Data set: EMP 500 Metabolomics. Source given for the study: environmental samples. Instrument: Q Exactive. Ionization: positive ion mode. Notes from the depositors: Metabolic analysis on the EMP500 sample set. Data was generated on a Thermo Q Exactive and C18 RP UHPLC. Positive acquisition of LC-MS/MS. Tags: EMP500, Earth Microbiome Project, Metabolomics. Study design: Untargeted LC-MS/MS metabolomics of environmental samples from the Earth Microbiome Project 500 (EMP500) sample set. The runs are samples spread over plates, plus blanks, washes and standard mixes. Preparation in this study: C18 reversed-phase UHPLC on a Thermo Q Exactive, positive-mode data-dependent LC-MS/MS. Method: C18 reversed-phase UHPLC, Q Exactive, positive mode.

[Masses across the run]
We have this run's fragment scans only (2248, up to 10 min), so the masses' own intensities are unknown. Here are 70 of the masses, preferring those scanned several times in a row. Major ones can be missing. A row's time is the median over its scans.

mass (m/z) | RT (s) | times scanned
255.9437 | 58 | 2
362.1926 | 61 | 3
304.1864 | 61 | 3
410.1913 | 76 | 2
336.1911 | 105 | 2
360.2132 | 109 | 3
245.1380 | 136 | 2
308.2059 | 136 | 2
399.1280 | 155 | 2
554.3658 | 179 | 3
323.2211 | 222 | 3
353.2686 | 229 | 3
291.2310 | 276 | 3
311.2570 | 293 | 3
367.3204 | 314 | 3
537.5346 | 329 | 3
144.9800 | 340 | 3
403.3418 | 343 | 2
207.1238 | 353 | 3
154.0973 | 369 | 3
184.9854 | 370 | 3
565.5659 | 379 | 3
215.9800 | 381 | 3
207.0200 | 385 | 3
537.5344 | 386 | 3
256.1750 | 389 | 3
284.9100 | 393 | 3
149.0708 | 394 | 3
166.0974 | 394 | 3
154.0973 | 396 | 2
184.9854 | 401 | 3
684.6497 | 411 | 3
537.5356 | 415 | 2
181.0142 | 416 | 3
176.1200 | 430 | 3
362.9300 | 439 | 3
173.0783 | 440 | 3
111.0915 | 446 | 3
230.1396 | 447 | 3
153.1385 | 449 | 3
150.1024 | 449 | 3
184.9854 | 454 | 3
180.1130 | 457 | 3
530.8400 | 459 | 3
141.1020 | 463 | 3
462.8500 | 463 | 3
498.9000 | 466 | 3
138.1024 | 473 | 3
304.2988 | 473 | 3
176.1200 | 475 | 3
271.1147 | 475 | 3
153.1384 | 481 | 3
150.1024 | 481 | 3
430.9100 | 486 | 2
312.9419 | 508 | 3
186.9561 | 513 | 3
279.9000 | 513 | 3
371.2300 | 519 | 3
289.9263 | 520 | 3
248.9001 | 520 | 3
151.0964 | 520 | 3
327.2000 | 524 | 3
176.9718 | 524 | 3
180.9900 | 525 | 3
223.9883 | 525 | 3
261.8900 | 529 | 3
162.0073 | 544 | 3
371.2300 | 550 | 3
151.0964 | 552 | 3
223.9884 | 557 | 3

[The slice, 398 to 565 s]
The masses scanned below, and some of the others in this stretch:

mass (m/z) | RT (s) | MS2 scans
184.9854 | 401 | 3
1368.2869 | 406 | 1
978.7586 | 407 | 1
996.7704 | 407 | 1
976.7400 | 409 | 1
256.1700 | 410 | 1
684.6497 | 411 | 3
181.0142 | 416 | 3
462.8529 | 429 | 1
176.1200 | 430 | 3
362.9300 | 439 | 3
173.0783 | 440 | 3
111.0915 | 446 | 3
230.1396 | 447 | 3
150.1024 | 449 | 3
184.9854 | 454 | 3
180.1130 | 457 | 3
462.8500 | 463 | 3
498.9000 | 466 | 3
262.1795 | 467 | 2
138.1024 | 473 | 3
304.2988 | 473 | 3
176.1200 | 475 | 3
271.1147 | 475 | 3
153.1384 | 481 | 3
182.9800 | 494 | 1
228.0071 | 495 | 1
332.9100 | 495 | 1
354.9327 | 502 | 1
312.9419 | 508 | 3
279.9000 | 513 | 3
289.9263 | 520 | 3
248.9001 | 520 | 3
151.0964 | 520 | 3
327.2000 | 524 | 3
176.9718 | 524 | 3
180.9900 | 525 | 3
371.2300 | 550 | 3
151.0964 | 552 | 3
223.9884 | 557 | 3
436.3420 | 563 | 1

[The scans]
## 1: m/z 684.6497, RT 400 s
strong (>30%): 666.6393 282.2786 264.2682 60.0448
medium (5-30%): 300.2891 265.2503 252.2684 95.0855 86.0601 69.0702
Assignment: Ion formula C42H86NO5+; adduct and structure open. Class: Sphingolipids.
Assigned peaks:
- 666.6393: C42H84NO4+
- 300.2891: C18H38NO2+
- 282.2786: C18H36NO+
- 264.2682: C18H34N+
- 252.2684: C17H34N+
- 95.0855: C7H11+
- 86.0601: C4H8NO+
- 69.0702: C5H9+
- 60.0448: C2H6NO+

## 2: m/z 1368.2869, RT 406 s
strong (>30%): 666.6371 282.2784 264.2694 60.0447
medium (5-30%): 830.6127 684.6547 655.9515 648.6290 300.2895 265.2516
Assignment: Ion formula C84H171N2O10+; adduct and structure open. Class: Sphingolipids. Another ion of the same compound would help confirm this.
Assigned peaks:
- 300.2895: C18H38NO2+
- 282.2784: C18H36NO+
- 265.2516: C18H33O+
- 264.2694: C18H34N+
- 60.0447: C2H6NO+

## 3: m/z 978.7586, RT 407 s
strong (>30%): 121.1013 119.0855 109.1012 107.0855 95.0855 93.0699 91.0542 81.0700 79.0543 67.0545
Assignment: Ion formula probably C57H104NO11+.
Assigned peaks:
- 121.1013: C9H13+
- 119.0855: C9H11+
- 109.1012: C8H13+
- 107.0855: C8H11+
- 95.0855: C7H11+
- 93.0699: C7H9+
- 91.0542: C7H7+
- 81.0700: C6H9+
- 79.0543: C6H7+
- 67.0545: C5H7+

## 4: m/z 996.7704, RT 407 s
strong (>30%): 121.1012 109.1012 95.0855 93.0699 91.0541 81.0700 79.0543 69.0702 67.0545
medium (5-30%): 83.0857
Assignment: Low-mass fragments fit 121.1012 C9H13+, 109.1012 C8H13+, 95.0855 C7H11+, 93.0699 C7H9+, 91.0541 C7H7+, 83.0857 C6H11+, 81.0700 C6H9+, 79.0543 C6H7+, 69.0702 C5H9+, 67.0545 C5H7+. Often a marker: 91.0541 (benzyl or tropylium); isomers are possible. No formula scored well. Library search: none.

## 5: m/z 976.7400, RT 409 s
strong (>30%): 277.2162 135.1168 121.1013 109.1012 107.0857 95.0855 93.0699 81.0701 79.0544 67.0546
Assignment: Low-mass fragments fit 135.1168 C10H15+, 121.1013 C9H13+, 109.1012 C8H13+, 107.0857 C8H11+, 95.0855 C7H11+, 93.0699 C7H9+, 81.0701 C6H9+, 79.0544 C6H7+, 67.0546 C5H7+. No formula scored well. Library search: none.

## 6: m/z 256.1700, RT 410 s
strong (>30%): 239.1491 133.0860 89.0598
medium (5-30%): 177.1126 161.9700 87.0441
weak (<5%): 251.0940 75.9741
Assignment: No formula scored well. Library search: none.

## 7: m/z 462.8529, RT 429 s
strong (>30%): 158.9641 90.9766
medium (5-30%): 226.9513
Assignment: Likely salt cluster ion: C4H8O10Cl2Na6K+.

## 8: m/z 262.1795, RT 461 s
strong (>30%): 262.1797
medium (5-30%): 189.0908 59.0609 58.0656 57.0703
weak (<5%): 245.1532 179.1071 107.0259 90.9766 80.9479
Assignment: Ion formula C16H24NO2+; adduct and structure open.
Assigned peaks:
- 262.1797: C16H24NO2+ (precursor)
- 245.1532: C16H21O2+
- 189.0908: C12H13O2+
- 179.1071: C11H15O2+
- 58.0656: C3H8N+
- 57.0703: C4H9+

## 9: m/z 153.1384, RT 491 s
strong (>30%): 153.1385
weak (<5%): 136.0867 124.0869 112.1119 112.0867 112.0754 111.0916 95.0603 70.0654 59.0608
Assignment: Ion formula C9H17N2+; adduct and structure open.
Assigned peaks:
- 153.1385: C9H17N2+ (precursor)
- 112.1119: C7H14N+
- 111.0916: C6H11N2+
- 95.0603: C5H7N2+
- 70.0654: C4H8N+
- 59.0608: C2H7N2+

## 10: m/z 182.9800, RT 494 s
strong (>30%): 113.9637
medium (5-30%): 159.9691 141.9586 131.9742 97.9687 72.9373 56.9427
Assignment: Likely inorganic or metal-containing ion.

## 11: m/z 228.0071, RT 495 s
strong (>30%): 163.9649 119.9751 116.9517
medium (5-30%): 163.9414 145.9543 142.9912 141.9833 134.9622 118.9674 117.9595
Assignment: Likely inorganic or metal-containing ion.

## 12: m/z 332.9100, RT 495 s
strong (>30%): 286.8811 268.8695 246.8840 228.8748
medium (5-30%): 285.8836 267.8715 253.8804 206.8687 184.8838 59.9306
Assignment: Likely inorganic or metal-containing ion.

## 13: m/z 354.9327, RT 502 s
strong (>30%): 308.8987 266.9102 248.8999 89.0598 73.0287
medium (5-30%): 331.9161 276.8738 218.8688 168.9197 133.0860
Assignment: Likely inorganic or metal-containing ion.

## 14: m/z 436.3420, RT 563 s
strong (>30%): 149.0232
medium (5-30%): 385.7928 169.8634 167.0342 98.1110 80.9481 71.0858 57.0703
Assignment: Ion C26H46NO4+, likely [M+NH4]+ of C26H42O4; structure open. Class: Benzene and substituted derivatives.
Assigned peaks:
- 167.0342: C8H7O4+
- 149.0232: C8H5O3+
- 71.0858: C5H11+
- 57.0703: C4H9+
Possible structures for C26H42O4 [M+NH4]+ (probability):
- Dinonyl phthalate, CCCCCCCCCOC(=O)c1ccccc1C(=O)OCCCCCCCCC, p=11%
- Octyl decyl phthalate, CCCCCCCCCCOC(=O)c1ccccc1C(=O)OCCCCCCCC, p=5%
- 1-O-heptyl 2-O-undecyl benzene-1,2-dicarboxylate, CCCCCCCCCCCOC(=O)c1ccccc1C(=O)OCCCCCCC, p=4%
- bis(2-ethylheptyl) benzene-1,2-dicarboxylate, CCCCCC(CC)COC(=O)c1ccccc1C(=O)OCC(CC)CCCCC, p=3%
- something else, p=77%

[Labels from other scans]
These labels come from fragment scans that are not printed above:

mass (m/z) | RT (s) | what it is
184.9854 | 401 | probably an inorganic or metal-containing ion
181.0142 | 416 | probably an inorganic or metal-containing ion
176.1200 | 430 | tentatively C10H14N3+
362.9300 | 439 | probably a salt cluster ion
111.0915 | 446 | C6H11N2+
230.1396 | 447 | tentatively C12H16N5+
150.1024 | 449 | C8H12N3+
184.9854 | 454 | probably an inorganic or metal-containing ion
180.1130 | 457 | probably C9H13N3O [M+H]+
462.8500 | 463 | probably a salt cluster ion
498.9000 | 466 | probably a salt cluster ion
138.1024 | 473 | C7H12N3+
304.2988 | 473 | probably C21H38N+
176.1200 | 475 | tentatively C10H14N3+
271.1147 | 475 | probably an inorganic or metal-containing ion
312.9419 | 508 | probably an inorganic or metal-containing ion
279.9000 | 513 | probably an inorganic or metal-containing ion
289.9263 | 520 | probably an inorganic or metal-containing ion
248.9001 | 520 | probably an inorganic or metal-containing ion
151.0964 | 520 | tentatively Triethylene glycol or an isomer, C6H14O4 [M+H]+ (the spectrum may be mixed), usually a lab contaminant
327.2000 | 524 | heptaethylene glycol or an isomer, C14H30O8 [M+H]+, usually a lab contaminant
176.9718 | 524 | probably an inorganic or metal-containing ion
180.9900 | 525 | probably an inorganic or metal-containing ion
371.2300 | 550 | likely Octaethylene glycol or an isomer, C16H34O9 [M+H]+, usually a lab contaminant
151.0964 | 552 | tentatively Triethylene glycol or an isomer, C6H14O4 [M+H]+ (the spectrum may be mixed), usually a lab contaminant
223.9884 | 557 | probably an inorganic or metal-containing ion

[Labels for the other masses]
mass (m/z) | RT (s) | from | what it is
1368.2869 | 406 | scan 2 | probably C84H171N2O10+
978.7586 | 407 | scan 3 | tentatively C57H104NO11+
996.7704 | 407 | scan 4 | not assigned
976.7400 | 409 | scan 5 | not assigned
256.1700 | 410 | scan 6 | not assigned
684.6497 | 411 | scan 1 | C42H86NO5+
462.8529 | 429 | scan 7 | probably a salt cluster ion
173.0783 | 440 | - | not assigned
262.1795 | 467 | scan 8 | C16H24NO2+
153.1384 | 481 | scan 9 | C9H17N2+
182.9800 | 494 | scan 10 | probably an inorganic or metal-containing ion
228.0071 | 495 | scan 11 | probably an inorganic or metal-containing ion
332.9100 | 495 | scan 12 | probably an inorganic or metal-containing ion
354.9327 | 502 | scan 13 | probably an inorganic or metal-containing ion
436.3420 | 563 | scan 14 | probably C26H42O4 [M+NH4]+